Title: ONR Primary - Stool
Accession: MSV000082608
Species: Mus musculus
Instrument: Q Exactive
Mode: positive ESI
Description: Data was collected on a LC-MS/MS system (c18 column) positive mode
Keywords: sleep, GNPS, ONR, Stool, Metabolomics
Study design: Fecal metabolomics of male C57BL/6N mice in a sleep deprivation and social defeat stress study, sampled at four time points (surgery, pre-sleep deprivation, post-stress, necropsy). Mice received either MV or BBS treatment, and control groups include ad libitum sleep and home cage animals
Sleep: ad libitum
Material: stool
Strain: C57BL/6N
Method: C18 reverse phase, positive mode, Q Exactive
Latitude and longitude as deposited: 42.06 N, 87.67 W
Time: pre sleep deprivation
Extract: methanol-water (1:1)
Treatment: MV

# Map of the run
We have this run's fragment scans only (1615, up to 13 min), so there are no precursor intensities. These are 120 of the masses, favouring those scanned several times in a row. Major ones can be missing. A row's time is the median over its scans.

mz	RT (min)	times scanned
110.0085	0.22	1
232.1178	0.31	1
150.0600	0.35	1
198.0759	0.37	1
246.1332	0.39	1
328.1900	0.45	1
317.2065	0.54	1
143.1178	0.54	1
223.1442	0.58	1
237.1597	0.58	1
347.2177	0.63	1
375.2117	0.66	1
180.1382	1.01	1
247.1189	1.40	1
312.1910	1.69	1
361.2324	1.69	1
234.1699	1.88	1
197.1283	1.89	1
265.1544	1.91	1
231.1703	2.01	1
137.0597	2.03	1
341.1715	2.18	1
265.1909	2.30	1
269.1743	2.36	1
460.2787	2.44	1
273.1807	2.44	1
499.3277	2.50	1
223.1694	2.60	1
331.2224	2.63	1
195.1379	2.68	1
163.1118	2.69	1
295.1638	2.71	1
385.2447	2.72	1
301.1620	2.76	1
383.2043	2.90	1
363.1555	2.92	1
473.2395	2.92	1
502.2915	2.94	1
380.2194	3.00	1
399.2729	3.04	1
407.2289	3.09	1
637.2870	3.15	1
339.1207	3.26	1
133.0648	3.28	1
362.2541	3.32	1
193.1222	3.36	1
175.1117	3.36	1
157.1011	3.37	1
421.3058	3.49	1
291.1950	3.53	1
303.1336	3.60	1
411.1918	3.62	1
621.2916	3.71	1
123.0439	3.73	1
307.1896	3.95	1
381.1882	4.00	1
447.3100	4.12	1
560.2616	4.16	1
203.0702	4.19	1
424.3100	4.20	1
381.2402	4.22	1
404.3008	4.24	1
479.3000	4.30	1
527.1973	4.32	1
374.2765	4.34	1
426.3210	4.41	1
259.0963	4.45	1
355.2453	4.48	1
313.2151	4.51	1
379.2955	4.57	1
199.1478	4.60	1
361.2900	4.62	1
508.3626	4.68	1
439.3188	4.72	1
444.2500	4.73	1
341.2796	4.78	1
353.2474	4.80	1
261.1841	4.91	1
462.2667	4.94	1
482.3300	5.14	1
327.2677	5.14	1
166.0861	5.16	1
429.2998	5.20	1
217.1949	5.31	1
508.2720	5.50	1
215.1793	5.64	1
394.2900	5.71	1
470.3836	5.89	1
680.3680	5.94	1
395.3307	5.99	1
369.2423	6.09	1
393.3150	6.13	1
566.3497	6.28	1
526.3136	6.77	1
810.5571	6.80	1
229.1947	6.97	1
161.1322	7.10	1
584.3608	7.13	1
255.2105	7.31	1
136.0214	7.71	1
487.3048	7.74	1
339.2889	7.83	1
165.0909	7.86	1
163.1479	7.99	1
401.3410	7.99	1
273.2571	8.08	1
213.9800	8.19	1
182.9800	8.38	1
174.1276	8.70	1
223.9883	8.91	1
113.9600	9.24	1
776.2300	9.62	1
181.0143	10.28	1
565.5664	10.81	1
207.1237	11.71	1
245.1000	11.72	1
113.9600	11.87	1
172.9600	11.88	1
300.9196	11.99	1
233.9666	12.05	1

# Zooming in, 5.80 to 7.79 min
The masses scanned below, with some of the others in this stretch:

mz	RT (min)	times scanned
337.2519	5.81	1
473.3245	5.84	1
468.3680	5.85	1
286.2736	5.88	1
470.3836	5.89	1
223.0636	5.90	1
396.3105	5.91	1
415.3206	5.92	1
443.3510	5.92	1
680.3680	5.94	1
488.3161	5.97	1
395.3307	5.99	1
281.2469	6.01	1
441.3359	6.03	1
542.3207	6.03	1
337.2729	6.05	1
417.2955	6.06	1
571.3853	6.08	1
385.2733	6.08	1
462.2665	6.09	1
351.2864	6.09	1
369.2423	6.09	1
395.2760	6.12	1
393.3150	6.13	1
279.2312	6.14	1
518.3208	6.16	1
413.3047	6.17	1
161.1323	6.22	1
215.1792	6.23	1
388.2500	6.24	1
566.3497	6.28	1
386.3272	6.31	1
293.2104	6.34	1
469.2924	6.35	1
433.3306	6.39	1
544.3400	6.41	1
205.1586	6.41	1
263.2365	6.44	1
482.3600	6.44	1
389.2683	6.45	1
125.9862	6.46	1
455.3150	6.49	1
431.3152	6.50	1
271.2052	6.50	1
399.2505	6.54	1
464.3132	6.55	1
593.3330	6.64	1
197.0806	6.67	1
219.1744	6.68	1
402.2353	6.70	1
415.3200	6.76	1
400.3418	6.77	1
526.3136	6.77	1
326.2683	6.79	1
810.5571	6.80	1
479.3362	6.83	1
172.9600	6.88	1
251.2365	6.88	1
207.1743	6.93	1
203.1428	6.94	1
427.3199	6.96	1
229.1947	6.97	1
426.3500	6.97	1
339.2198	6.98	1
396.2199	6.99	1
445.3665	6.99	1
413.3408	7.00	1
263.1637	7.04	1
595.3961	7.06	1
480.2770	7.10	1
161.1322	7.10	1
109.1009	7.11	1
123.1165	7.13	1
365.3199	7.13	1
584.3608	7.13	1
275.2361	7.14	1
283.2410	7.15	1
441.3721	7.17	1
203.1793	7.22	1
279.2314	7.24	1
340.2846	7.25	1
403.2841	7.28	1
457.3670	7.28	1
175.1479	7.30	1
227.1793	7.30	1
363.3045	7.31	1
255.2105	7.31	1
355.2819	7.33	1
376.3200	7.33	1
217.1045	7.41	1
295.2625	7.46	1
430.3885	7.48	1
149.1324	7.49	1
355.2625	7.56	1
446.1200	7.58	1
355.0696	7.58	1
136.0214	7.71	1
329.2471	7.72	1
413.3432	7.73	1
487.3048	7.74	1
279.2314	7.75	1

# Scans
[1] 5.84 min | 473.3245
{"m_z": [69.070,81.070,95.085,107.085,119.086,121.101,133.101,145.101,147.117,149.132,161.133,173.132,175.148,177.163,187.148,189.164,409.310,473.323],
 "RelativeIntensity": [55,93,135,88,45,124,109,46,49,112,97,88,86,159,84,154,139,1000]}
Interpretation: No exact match. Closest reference: Platanic acid, CC(=O)C1CCC2(C(=O)O)CCC3(C)C(CCC4C5(C)CCC(O)C(C)(C)C5CCC43C)C12 ([M+H]+ 459.3469), shifted by +13.9793 (+O -H2). 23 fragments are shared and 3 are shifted. Likely C29H44O5, observed as [M+H]+. The formula is firmer than the structure.
Peaks: m/z 81.070 C6H9+; m/z 95.085 C7H11+; m/z 107.085 C8H11+; m/z 119.086 C9H11+; m/z 121.101 C9H13+; m/z 133.101 C10H13+; m/z 145.101 C11H13+; m/z 147.117 C11H15+; m/z 149.132 C11H17+; m/z 161.133 C12H17+; m/z 173.132 C13H17+; m/z 175.148 C13H19+; m/z 177.163 C13H21+; m/z 187.148 C14H19+; m/z 189.164 C14H21+; m/z 409.310 C28H41O2+ loss of CH2O2 + H2O; m/z 473.323 C29H45O5+ (precursor)

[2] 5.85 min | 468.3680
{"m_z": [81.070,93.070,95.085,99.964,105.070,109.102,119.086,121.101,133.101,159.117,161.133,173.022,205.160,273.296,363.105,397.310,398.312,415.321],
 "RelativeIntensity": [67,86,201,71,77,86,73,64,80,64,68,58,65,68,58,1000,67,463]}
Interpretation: Tentative: trihydroxycholestanoic acid (C27H46O5, [M+NH4]+), CC(CCCC(C)C1CCC2C3C(O)CC4CC(O)CCC4(C)C3CC(O)C12C)C(=O)O, or a close isomer. Compound class: Steroids and steroid derivatives.
Peaks: m/z 81.070 C6H9+; m/z 93.070 C7H9+; m/z 95.085 C7H11+; m/z 105.070 C8H9+; m/z 109.102 C8H13+; m/z 119.086 C9H11+; m/z 121.101 C9H13+; m/z 133.101 C10H13+; m/z 159.117 C12H15+; m/z 161.133 C12H17+; m/z 397.310 C27H41O2+; m/z 415.321 C27H43O3+ loss of 2 H2O + NH3

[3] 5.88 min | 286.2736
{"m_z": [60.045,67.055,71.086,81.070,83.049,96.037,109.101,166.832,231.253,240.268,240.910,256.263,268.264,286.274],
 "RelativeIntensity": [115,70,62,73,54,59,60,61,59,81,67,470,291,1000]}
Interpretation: Composition C17H36NO2+; not identified further. Confidence 1.00.
Peaks: m/z 60.045 C2H6NO+; m/z 67.055 C5H7+; m/z 71.086 C5H11+; m/z 81.070 C6H9+; m/z 83.049 C5H7O+; m/z 109.101 C8H13+; m/z 240.268 C16H34N+ loss of CH2O2; m/z 256.263 C16H34NO+ loss of CH2O; m/z 268.264 C17H34NO+ loss of H2O; m/z 286.274 C17H36NO2+ (precursor)
Candidates for C17H35NO2 [M+H]+, with the chance of each: 0.14 3-dehydro-15-methylhexadecasphinganine, CC(C)CCCCCCCCCCCC(=O)C(N)CO; 0.04 2-amino-1-hydroxyheptadecan-3-one, CCCCCCCCCCCCCCC(=O)C(N)CO; 0.82 not listed

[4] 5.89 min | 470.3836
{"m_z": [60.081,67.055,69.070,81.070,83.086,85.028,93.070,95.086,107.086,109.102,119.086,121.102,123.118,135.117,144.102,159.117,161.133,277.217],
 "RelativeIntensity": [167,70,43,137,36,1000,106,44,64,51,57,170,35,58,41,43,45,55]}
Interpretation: acylcarnitine; CAR 20:1;O; C27H51NO5; [M+H]+. The places of the oxygens and of any double bond are not determined.
Peaks: m/z 60.081 C3H10N+; m/z 67.055 C5H7+; m/z 69.070 C5H9+; m/z 81.070 C6H9+; m/z 85.028 C4H5O2+; m/z 93.070 C7H9+; m/z 95.086 C7H11+; m/z 107.086 C8H11+; m/z 109.102 C8H13+; m/z 119.086 C9H11+; m/z 121.102 C9H13+; m/z 135.117 C10H15+; m/z 144.102 C7H14NO2+; m/z 159.117 C12H15+; m/z 161.133 C12H17+

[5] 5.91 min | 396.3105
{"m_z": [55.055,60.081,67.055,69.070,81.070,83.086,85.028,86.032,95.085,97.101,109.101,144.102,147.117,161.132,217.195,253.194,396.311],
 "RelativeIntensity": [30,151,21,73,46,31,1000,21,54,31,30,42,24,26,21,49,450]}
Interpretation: Composition C23H42NO4+; not identified further. Confidence 1.00. Class: Fatty Acyls.
Peaks: m/z 60.081 C3H10N+; m/z 69.070 C5H9+; m/z 81.070 C6H9+; m/z 85.028 C4H5O2+; m/z 95.085 C7H11+; m/z 144.102 C7H14NO2+; m/z 396.311 C23H42NO4+ (precursor)

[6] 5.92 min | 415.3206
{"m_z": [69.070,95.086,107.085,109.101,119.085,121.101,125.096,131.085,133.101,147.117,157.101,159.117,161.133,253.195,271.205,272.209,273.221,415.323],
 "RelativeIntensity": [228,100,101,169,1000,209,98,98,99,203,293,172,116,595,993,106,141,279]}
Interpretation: Appears at about the same time as scan 2, and the two masses fit one molecule, C27H46O5, as [M+NH4]+ there and [M+H-2H2O]+ here. Going by this scan only: Formula C27H42O3, ion [M+H]+. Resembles diosgenin (CC1CCC2(OC1)OC1CC3C4CC=C5CC(O)CCC5(C)C4CCC3(C)C1C2C) but not peak for peak; possibly an isomer. Class: Lipids and lipid-like molecules / Prenol lipids.
Peaks: m/z 95.086 C7H11+; m/z 107.085 C8H11+; m/z 109.101 C8H13+; m/z 119.085 C9H11+; m/z 121.101 C9H13+; m/z 131.085 C10H11+; m/z 133.101 C10H13+; m/z 147.117 C11H15+; m/z 157.101 C12H13+; m/z 159.117 C12H15+; m/z 161.133 C12H17+; m/z 253.195 C19H25+; m/z 271.205 C19H27O+; m/z 415.323 C27H43O3+ (precursor)

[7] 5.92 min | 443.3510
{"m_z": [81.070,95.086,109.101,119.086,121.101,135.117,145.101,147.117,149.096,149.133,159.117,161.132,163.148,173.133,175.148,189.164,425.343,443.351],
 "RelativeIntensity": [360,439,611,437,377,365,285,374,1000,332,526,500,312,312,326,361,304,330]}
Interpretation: Composition C29H47O3+; not identified further. Confidence 0.99.
Peaks: m/z 81.070 C6H9+; m/z 95.086 C7H11+; m/z 109.101 C8H13+; m/z 119.086 C9H11+; m/z 121.101 C9H13+; m/z 135.117 C10H15+; m/z 145.101 C11H13+; m/z 147.117 C11H15+; m/z 149.096 C10H13O+; m/z 149.133 C11H17+; m/z 159.117 C12H15+; m/z 161.132 C12H17+; m/z 163.148 C12H19+; m/z 173.133 C13H17+; m/z 175.148 C13H19+; m/z 189.164 C14H21+; m/z 425.343 C29H45O2+ loss of H2O; m/z 443.351 C29H47O3+ (precursor)

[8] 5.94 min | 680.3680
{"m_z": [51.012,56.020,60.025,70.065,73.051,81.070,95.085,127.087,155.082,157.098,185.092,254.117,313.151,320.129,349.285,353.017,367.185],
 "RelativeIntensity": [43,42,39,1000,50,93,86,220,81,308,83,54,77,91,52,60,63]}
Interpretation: Likely formula C33H53N5O8S ([M+H]+, ion C33H54N5O8S+). This ion alone may not settle the call. Confidence 0.70.
Peaks: m/z 70.065 C4H8N+; m/z 81.070 C6H9+; m/z 95.085 C7H11+; m/z 127.087 C6H11N2O+; m/z 155.082 C7H11N2O2+; m/z 157.098 C7H13N2O2+; m/z 185.092 C8H13N2O3+; m/z 313.151 C13H21N4O5+; m/z 349.285 C21H37N2O2+; m/z 367.185 C18H27N2O6+

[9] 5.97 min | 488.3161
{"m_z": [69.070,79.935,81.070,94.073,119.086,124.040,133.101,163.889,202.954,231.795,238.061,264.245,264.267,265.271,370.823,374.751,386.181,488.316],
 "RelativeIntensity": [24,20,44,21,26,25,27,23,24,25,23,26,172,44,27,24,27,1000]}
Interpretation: Tentatively CSCCNC(=O)CCC(C)C1CCC2C3CCC4CC(O)CCC4(C)C3CC(O)C12C or a related isomer (C27H47NO3S, [M+Na]+). Confidence 0.52. Class: Steroids and steroid derivatives. This ion alone may not settle the call.
Peaks: m/z 69.070 C5H9+; m/z 81.070 C6H9+; m/z 119.086 C9H11+; m/z 124.040 C6H6NO2+; m/z 133.101 C10H13+; m/z 264.267 C18H34N+; m/z 488.316 C27H47NNaO3S+ (precursor)

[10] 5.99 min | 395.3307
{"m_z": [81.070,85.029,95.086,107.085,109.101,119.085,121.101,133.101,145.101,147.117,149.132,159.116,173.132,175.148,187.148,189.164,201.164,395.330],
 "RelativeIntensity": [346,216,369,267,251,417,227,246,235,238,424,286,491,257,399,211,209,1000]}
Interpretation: Composition C28H43O+; not identified further. Confidence 0.97.
Peaks: m/z 81.070 C6H9+; m/z 95.086 C7H11+; m/z 107.085 C8H11+; m/z 109.101 C8H13+; m/z 119.085 C9H11+; m/z 121.101 C9H13+; m/z 133.101 C10H13+; m/z 145.101 C11H13+; m/z 147.117 C11H15+; m/z 149.132 C11H17+; m/z 159.116 C12H15+; m/z 173.132 C13H17+; m/z 175.148 C13H19+; m/z 187.148 C14H19+; m/z 189.164 C14H21+; m/z 201.164 C15H21+; m/z 395.330 C28H43O+ (precursor)

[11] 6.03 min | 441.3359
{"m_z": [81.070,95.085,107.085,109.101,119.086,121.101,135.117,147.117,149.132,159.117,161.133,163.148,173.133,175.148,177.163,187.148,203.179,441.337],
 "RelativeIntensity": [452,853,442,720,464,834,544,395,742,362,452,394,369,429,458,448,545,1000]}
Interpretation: Composition C29H45O3+; not identified further. Confidence 1.00.
Peaks: m/z 81.070 C6H9+; m/z 95.085 C7H11+; m/z 107.085 C8H11+; m/z 109.101 C8H13+; m/z 119.086 C9H11+; m/z 121.101 C9H13+; m/z 135.117 C10H15+; m/z 147.117 C11H15+; m/z 149.132 C11H17+; m/z 159.117 C12H15+; m/z 161.133 C12H17+; m/z 163.148 C12H19+; m/z 173.133 C13H17+; m/z 175.148 C13H19+; m/z 177.163 C13H21+; m/z 187.148 C14H19+; m/z 203.179 C15H23+; m/z 441.337 C29H45O3+ (precursor)

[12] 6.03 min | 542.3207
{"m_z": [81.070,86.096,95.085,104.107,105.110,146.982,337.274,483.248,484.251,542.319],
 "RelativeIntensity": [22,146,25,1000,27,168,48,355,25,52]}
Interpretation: Likely formula C26H50NO7P ([M+Na]+, ion C26H50NNaO7P+). Confidence 0.99. Class: Glycerophospholipids.
Peaks: m/z 86.096 C5H12N+; m/z 104.107 C5H14NO+; m/z 146.982 C2H5NaO4P+; m/z 337.274 C21H37O3+; m/z 483.248 C23H41NaO7P+ loss of C3H9N; m/z 542.319 C26H50NNaO7P+ (precursor)

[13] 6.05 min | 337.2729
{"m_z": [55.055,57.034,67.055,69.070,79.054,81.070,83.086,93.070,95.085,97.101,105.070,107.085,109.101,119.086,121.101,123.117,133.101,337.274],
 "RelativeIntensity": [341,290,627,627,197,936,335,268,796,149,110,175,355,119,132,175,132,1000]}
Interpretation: Composition C21H37O3+; not identified further. Confidence 1.00.
Peaks: m/z 55.055 C4H7+; m/z 57.034 C3H5O+; m/z 67.055 C5H7+; m/z 69.070 C5H9+; m/z 79.054 C6H7+; m/z 81.070 C6H9+; m/z 83.086 C6H11+; m/z 93.070 C7H9+; m/z 95.085 C7H11+; m/z 97.101 C7H13+; m/z 105.070 C8H9+; m/z 107.085 C8H11+; m/z 109.101 C8H13+; m/z 119.086 C9H11+; m/z 121.101 C9H13+; m/z 123.117 C9H15+; m/z 133.101 C10H13+; m/z 337.274 C21H37O3+ (precursor)

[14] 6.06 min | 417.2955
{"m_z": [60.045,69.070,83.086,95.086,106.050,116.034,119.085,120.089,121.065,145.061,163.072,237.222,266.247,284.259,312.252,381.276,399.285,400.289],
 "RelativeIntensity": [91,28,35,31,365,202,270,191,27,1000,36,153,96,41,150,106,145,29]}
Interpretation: Likely formula C21H40N2O6 ([M+H]+, ion C21H41N2O6+). Confidence 0.96. Class: Carboxylic acids and derivatives.
Peaks: m/z 60.045 C2H6NO+; m/z 106.050 C3H8NO3+; m/z 116.034 C4H6NO3+; m/z 119.085 C9H11+; m/z 145.061 C5H9N2O3+; m/z 237.222 C16H29O+; m/z 266.247 C17H32NO+; m/z 284.259 C17H34NO2+; m/z 312.252 C18H34NO3+; m/z 381.276 C21H37N2O4+ loss of 2 H2O; m/z 399.285 C21H39N2O5+ loss of H2O
Candidates for C21H40N2O6 [M+H]+, with the chance of each: 0.15 CCCCCCCCCCCCCC(O)CC(=O)NCC(=O)NC(CO)C(=O)O (in silico); 0.06 CC(C)CCCCCCCCCCC(O)CC(=O)NCC(=O)NC(CO)C(=O)O (in silico); 0.79 not listed

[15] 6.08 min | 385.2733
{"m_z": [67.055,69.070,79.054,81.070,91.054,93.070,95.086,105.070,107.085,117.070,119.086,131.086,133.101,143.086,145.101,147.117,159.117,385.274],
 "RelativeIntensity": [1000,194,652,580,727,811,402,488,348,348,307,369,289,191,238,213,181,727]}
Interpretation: Composition C25H37O3+; not identified further. Confidence 0.99.
Peaks: m/z 67.055 C5H7+; m/z 69.070 C5H9+; m/z 79.054 C6H7+; m/z 81.070 C6H9+; m/z 91.054 C7H7+; m/z 93.070 C7H9+; m/z 95.086 C7H11+; m/z 105.070 C8H9+; m/z 107.085 C8H11+; m/z 117.070 C9H9+; m/z 119.086 C9H11+; m/z 131.086 C10H11+; m/z 133.101 C10H13+; m/z 143.086 C11H11+; m/z 145.101 C11H13+; m/z 147.117 C11H15+; m/z 159.117 C12H15+; m/z 385.274 C25H37O3+ (precursor)

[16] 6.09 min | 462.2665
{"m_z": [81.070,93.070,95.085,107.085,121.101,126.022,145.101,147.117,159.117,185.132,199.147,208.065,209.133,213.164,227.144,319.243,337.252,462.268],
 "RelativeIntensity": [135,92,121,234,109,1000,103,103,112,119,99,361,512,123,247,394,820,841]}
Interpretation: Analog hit: taurohyocholic acid | CC(CCC(=O)NCCS(=O)(=O)O)C1CCC2C3C(O)C(O)C4CC(O)CCC4(C)C3CCC12C | [M+H-2H2O]+ | delta -18.0106 | -H2O. 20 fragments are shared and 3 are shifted. Ion formula C26H40NO4S+. The scaffold is a hypothesis.
Peaks: m/z 81.070 C6H9+; m/z 93.070 C7H9+; m/z 95.085 C7H11+; m/z 107.085 C8H11+; m/z 121.101 C9H13+; m/z 126.022 C2H8NO3S+; m/z 145.101 C11H13+; m/z 147.117 C11H15+; m/z 159.117 C12H15+; m/z 185.132 C14H17+; m/z 199.147 C15H19+; m/z 208.065 C7H14NO4S+; m/z 209.133 C16H17+; m/z 213.164 C16H21+; m/z 227.144 C16H19O+; m/z 319.243 C24H31+; m/z 337.252 C24H33O+; m/z 462.268 C26H40NO4S+ (precursor)

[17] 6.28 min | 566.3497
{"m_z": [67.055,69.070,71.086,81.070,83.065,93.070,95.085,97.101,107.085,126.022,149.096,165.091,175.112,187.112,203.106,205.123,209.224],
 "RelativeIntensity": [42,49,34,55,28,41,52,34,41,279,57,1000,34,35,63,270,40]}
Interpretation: Tentative formulas, best first: C31H52NO6S+, score 0.78. Under C31H52NO6S+: fragment formulas: 205.123 C13H17O2+, 203.106 C13H15O2+, 165.091 C10H13O2+, 149.096 C10H13O+, 126.022 C2H8NO3S+, 107.085 C8H11+, 95.085 C7H11+, 93.070 C7H9+, 81.070 C6H9+, 69.070 C5H9+, 67.055 C5H7+.

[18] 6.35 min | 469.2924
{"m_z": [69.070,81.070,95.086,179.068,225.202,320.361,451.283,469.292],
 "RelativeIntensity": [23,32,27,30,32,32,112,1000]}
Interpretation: Best ion formula, uncertain: C27H42NaO5+. Confidence 0.50.
Peaks: m/z 69.070 C5H9+; m/z 81.070 C6H9+; m/z 95.086 C7H11+; m/z 179.068 C8H12NaO3+; m/z 451.283 C27H40NaO4+ loss of H2O; m/z 469.292 C27H42NaO5+ (precursor)
Candidates for C27H42O5 [M+Na]+, with the chance of each: 0.11 CC(CCC(=O)C(C)C1C(=O)CC2C3CCC4CC(O)CCC4(C)C3CCC21C)C(=O)O; 0.89 not listed

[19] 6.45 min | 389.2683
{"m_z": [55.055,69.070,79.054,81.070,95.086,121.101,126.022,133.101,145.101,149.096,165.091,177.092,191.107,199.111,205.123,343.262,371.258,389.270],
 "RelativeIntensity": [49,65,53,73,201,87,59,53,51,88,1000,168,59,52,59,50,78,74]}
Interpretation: Likely formula C24H36O4 ([M+H]+, ion C24H37O4+). Confidence 0.84.
Peaks: m/z 55.055 C4H7+; m/z 69.070 C5H9+; m/z 79.054 C6H7+; m/z 81.070 C6H9+; m/z 95.086 C7H11+; m/z 121.101 C9H13+; m/z 133.101 C10H13+; m/z 145.101 C11H13+; m/z 149.096 C10H13O+; m/z 165.091 C10H13O2+; m/z 177.092 C11H13O2+; m/z 191.107 C12H15O2+; m/z 199.111 C14H15O+; m/z 343.262 C23H35O2+ loss of CH2O2; m/z 371.258 C24H35O3+ loss of H2O; m/z 389.270 C24H37O4+ (precursor)
Candidates for C24H36O4 [M+H]+, with the chance of each: 0.12 CC(=CCCC(C)CCCC1(C)CCc2c(C)c(O)c(C)c(C)c2O1)C(=O)O (in silico); 0.88 not listed

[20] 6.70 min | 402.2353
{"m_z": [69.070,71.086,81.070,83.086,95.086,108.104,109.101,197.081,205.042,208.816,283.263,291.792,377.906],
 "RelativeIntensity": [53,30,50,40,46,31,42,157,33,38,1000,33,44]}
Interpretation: By mass alone: 81.070 C6H9+, 69.070 C5H9+.

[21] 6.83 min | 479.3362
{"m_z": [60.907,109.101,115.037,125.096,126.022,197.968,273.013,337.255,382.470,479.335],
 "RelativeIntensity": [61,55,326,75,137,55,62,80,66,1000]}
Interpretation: By mass alone: 125.096 C8H13O+, 109.101 C8H13+.

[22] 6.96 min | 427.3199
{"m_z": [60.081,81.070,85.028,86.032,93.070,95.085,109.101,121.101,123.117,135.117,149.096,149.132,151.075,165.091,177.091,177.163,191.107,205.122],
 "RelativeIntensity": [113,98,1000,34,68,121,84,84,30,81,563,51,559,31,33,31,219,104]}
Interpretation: Likely formula C28H42O3 ([M+H]+, ion C28H43O3+). Confidence 0.82. Class: Prenol lipids.
Peaks: m/z 81.070 C6H9+; m/z 85.028 C4H5O2+; m/z 93.070 C7H9+; m/z 95.085 C7H11+; m/z 109.101 C8H13+; m/z 121.101 C9H13+; m/z 135.117 C10H15+; m/z 149.096 C10H13O+; m/z 149.132 C11H17+; m/z 151.075 C9H11O2+; m/z 191.107 C12H15O2+; m/z 205.122 C13H17O2+

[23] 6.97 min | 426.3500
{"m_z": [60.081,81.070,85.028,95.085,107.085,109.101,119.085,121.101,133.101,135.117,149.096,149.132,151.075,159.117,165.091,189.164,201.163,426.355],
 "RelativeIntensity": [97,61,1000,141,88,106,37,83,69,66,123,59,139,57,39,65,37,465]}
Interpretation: By mass alone: 159.117 C12H15+, 149.132 C11H17+, 149.096 C10H13O+, 135.117 C10H15+, 133.101 C10H13+, 121.101 C9H13+, 109.101 C8H13+, 107.085 C8H11+, 95.085 C7H11+, 85.028 C4H5O2+, 81.070 C6H9+, 60.081 C3H10N+.

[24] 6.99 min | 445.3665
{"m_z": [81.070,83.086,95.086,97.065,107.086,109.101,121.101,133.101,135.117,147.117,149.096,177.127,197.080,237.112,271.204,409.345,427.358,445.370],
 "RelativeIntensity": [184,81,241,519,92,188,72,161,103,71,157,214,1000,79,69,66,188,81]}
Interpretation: Best ion formula, uncertain: C29H49O3+. Confidence 0.70.
Peaks: m/z 81.070 C6H9+; m/z 83.086 C6H11+; m/z 95.086 C7H11+; m/z 97.065 C6H9O+; m/z 107.086 C8H11+; m/z 109.101 C8H13+; m/z 121.101 C9H13+; m/z 133.101 C10H13+; m/z 135.117 C10H15+; m/z 147.117 C11H15+; m/z 149.096 C10H13O+; m/z 177.127 C12H17O+; m/z 271.204 C19H27O+; m/z 409.345 C29H45O+ loss of 2 H2O; m/z 427.358 C29H47O2+ loss of H2O; m/z 445.370 C29H49O3+ (precursor)

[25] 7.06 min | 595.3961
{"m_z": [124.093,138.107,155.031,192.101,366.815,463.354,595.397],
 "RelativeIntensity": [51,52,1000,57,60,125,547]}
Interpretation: Best ion formula, uncertain: C35H56NaO6+. Confidence 0.58.
Peaks: m/z 155.031 C5H8NaO4+; m/z 463.354 C30H48NaO2+; m/z 595.397 C35H56NaO6+ (precursor)
Candidates for C35H56O6 [M+Na]+, with the chance of each: 0.16 CC1(C)CCC2(C(=O)O)CCC3(C)C(CCC4C5(C)CCC(OC(=O)CCCC(=O)O)C(C)(C)C5CCC43C)C2C1; 0.05 CC(C)C1CCC2(C(=O)O)CCC3(C)C(CCC4C5(C)CCC(OC(=O)CCCC(=O)O)C(C)(C)C5CCC43C)C12; 0.79 not listed

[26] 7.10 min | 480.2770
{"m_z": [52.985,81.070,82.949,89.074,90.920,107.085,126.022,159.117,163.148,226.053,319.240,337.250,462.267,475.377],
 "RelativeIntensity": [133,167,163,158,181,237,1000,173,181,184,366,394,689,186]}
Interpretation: Tentatively taurohyocholic acid, CC(CCC(=O)NCCS(=O)(=O)O)C1CCC2C3C(O)C(O)C4CC(O)CCC4(C)C3CCC12C or a related isomer (C26H45NO7S, [M+H-2H2O]+). Confidence 0.59. Class: Steroids and steroid derivatives.
Peaks: m/z 81.070 C6H9+; m/z 107.085 C8H11+; m/z 126.022 C2H8NO3S+; m/z 159.117 C12H15+; m/z 163.148 C12H19+; m/z 226.053 C10H12NO3S+; m/z 462.267 C26H40NO4S+ loss of H2O
Candidates for C26H45NO7S [M+H-2H2O]+, with the chance of each: 0.11 taurohyocholic acid, CC(CCC(=O)NCCS(=O)(=O)O)C1CCC2C3C(O)C(O)C4CC(O)CCC4(C)C3CCC12C; 0.03 Taurocholic acid, CC(CCC(=O)NCCS(=O)(=O)O)C1CCC2C3C(O)CC4CC(O)CCC4(C)C3CC(O)C12C; 0.86 not listed

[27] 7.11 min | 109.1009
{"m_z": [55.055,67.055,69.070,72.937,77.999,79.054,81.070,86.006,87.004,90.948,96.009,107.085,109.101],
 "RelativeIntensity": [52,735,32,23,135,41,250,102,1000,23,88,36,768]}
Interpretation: Composition C8H13+; not identified further.

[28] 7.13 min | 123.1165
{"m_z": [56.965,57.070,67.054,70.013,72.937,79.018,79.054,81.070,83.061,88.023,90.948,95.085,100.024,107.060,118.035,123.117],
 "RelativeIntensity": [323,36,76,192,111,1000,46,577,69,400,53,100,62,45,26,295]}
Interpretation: Composition C9H15+; not identified further. Some main peaks are unassigned, so the spectrum may be mixed.

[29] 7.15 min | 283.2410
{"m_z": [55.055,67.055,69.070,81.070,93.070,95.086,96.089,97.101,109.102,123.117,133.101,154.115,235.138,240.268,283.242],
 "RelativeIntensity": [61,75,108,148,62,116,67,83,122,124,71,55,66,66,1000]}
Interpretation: Best ion formula, uncertain: C21H31+. Confidence 0.71.
Peaks: m/z 55.055 C4H7+; m/z 67.055 C5H7+; m/z 69.070 C5H9+; m/z 81.070 C6H9+; m/z 93.070 C7H9+; m/z 95.086 C7H11+; m/z 97.101 C7H13+; m/z 109.102 C8H13+; m/z 123.117 C9H15+; m/z 133.101 C10H13+; m/z 283.242 C21H31+ (precursor)
Candidates, with the chance of each: 0.17 Allylestrenol, C=CCC1(O)CCC2C3CCC4=CCCCC4C3CCC21C as [M+H-H2O]+; 0.06 pregnenediol, CC(O)C1CCC2C3CC=C4CC(O)CCC4(C)C3CCC12C as [M+H-2H2O]+; 0.77 not listed

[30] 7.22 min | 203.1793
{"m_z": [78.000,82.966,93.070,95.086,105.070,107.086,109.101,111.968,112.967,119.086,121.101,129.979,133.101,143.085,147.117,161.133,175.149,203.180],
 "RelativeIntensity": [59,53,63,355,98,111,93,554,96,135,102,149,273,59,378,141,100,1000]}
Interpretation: Composition C15H23+; not identified further. Confidence 1.00.
Peaks: m/z 93.070 C7H9+; m/z 95.086 C7H11+; m/z 105.070 C8H9+ loss of C7H14; m/z 107.086 C8H11+ loss of C7H12; m/z 109.101 C8H13+ loss of C7H10; m/z 119.086 C9H11+ loss of C6H12; m/z 121.101 C9H13+ loss of C6H10; m/z 133.101 C10H13+ loss of C5H10; m/z 147.117 C11H15+ loss of C4H8; m/z 161.133 C12H17+ loss of C3H6; m/z 175.149 C13H19+ loss of C2H4; m/z 203.180 C15H23+ (precursor)

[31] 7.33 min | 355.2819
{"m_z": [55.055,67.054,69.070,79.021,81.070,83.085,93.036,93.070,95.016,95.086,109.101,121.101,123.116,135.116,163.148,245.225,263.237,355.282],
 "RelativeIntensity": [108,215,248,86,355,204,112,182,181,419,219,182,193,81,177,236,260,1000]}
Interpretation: Likely formula C21H38O4 ([M+H]+, ion C21H39O4+). Confidence 0.91.
Peaks: m/z 55.055 C4H7+; m/z 67.054 C5H7+; m/z 69.070 C5H9+; m/z 81.070 C6H9+; m/z 83.085 C6H11+; m/z 93.070 C7H9+; m/z 95.086 C7H11+; m/z 109.101 C8H13+; m/z 121.101 C9H13+; m/z 123.116 C9H15+; m/z 135.116 C10H15+; m/z 163.148 C12H19+; m/z 245.225 C18H29+; m/z 263.237 C18H31O+ loss of C3H8O3; m/z 355.282 C21H39O4+ (precursor)

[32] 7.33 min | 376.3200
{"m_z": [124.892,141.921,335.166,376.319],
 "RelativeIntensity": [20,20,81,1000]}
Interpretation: Best ion formula, uncertain: C24H42NO2+.

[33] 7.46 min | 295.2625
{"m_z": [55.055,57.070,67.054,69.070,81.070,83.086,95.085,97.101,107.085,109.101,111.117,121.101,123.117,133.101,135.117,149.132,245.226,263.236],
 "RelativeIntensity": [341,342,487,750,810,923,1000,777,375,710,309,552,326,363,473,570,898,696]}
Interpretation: A weak lead: FA 18:1;O methyl ester, C19H36O3, [M+H-H2O]+. Confidence 0.66.
Peaks: m/z 55.055 C4H7+; m/z 57.070 C4H9+; m/z 67.054 C5H7+; m/z 69.070 C5H9+; m/z 81.070 C6H9+; m/z 83.086 C6H11+; m/z 95.085 C7H11+; m/z 97.101 C7H13+; m/z 107.085 C8H11+; m/z 109.101 C8H13+; m/z 111.117 C8H15+; m/z 121.101 C9H13+; m/z 123.117 C9H15+; m/z 133.101 C10H13+; m/z 135.117 C10H15+; m/z 149.132 C11H17+; m/z 245.226 C18H29+; m/z 263.236 C18H31O+ loss of CH4O

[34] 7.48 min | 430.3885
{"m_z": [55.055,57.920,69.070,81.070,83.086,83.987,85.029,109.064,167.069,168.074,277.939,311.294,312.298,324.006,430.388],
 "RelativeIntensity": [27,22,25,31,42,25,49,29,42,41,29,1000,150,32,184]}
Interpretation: Composition C25H52NO4+; not identified further. A better scan would help confirm this. Confidence 0.96.
Peaks: m/z 83.086 C6H11+; m/z 85.029 C4H5O2+; m/z 311.294 C20H39O2+; m/z 430.388 C25H52NO4+ (precursor)

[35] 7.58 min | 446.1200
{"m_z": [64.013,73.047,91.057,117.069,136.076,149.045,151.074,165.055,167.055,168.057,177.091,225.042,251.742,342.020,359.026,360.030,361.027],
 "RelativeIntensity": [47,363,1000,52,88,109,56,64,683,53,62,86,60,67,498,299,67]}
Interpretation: Reads as siloxane background ion. Confidence 0.95.

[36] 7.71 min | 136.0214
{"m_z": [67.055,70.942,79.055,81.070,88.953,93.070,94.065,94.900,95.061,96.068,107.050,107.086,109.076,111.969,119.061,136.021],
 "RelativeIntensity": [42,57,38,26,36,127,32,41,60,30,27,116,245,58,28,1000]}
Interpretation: Best ion formula, uncertain: C7H6NS+.

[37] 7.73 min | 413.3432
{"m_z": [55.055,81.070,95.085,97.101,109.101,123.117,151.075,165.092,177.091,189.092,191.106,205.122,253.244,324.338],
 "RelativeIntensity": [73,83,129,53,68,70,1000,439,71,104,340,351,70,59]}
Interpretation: By mass alone: 165.092 C10H13O2+, 123.117 C9H15+, 109.101 C8H13+, 97.101 C7H13+, 95.085 C7H11+, 81.070 C6H9+, 55.055 C4H7+. Tentative formulas, best first: C25H49O2S+, score 0.22.

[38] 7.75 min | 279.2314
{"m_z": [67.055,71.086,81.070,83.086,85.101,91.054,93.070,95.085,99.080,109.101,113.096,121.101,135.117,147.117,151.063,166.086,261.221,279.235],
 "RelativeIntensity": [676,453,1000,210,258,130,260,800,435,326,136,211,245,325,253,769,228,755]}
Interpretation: Losses from the precursor: H2O to 261.221. By mass alone: 147.117 C11H15+, 135.117 C10H15+, 121.101 C9H13+, 113.096 C7H13O+, 109.101 C8H13+, 99.080 C6H11O+, 95.085 C7H11+, 93.070 C7H9+, 91.054 C7H7+, 85.101 C6H13+, 83.086 C6H11+, 81.070 C6H9+, 71.086 C5H11+, 67.055 C5H7+.

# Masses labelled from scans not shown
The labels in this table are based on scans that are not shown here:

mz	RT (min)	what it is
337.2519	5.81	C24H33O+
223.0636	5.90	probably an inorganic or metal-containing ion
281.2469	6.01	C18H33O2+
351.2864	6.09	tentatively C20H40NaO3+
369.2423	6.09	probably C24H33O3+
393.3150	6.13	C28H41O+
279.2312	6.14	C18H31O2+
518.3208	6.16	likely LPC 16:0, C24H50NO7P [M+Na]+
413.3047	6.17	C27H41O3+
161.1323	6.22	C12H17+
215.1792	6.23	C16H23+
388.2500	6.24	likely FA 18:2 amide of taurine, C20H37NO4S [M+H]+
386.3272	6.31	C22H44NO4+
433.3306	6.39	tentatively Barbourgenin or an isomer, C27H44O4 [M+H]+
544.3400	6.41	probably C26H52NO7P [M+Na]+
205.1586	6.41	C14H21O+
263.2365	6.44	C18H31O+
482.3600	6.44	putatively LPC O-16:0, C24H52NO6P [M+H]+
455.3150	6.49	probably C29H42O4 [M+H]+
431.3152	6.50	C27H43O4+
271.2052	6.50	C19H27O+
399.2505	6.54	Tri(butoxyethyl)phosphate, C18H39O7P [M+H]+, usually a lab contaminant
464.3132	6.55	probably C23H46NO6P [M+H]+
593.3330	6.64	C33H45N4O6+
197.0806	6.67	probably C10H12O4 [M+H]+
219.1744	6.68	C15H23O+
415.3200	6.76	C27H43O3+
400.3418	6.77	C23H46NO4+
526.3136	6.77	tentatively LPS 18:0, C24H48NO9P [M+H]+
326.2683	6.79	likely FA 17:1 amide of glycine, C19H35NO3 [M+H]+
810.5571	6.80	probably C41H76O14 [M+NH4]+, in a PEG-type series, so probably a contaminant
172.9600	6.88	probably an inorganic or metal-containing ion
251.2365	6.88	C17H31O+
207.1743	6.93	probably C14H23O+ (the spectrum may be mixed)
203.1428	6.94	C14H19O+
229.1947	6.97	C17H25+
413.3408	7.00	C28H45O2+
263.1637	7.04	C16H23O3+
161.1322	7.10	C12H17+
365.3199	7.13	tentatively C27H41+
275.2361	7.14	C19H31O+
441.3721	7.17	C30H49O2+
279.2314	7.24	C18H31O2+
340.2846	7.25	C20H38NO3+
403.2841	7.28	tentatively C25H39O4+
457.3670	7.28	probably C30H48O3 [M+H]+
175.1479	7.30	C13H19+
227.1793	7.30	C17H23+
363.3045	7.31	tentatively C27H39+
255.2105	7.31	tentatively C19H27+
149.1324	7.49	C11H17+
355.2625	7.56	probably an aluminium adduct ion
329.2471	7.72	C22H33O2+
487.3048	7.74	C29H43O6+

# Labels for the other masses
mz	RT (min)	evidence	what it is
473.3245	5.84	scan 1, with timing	probably C29H44O5 [M+H]+, though it may just be [M+Na]+ of the molecule that gives 468.3680 (tentatively trihydroxycholestanoic acid or an isomer)
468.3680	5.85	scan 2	tentatively trihydroxycholestanoic acid or an isomer, C27H46O5 [M+NH4]+
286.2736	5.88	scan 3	C17H36NO2+
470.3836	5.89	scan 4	CAR 20:1;O, C27H51NO5 [M+H]+
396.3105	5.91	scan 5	C23H42NO4+
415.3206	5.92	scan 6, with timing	tentatively diosgenin or an isomer, C27H42O3 [M+H]+, though it may just be [M+H-2H2O]+ of the molecule that gives 468.3680 (tentatively trihydroxycholestanoic acid or an isomer)
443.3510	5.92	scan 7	C29H47O3+
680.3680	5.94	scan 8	probably C33H53N5O8S [M+H]+
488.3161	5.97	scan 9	tentatively CSCCNC(=O)CCC(C)C1CCC2C3CCC4CC(O)CCC4(C)C3CC(O)C12C or an isomer, C27H47NO3S [M+Na]+
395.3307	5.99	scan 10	C28H43O+
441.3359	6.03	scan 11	C29H45O3+
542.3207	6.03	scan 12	probably C26H50NO7P [M+Na]+
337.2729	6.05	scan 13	C21H37O3+
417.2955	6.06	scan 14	probably C21H40N2O6 [M+H]+
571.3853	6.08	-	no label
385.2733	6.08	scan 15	C25H37O3+
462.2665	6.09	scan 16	C26H40NO4S+
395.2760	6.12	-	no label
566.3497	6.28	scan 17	no label
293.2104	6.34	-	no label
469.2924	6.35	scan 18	tentatively C27H42NaO5+
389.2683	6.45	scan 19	probably C24H36O4 [M+H]+
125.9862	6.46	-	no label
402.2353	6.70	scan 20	no label
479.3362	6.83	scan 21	no label
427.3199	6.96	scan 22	probably C28H42O3 [M+H]+
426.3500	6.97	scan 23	no label
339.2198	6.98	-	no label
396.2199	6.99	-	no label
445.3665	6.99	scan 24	tentatively C29H49O3+
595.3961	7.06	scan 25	tentatively C35H56NaO6+
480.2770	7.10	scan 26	tentatively taurohyocholic acid or an isomer, C26H45NO7S [M+H-2H2O]+
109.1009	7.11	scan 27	probably C8H13+
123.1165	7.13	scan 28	probably C9H15+ (the spectrum may be mixed)
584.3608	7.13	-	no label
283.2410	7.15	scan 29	tentatively C21H31+
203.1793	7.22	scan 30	C15H23+
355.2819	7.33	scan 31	probably C21H38O4 [M+H]+
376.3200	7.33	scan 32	tentatively C24H42NO2+
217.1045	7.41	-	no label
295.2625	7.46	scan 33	tentatively FA 18:1;O methyl ester, C19H36O3 [M+H-H2O]+
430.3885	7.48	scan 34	probably C25H52NO4+
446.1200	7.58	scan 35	probably a siloxane background ion
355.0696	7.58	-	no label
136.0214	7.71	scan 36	tentatively C7H6NS+
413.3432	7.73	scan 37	no label
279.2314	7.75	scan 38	no label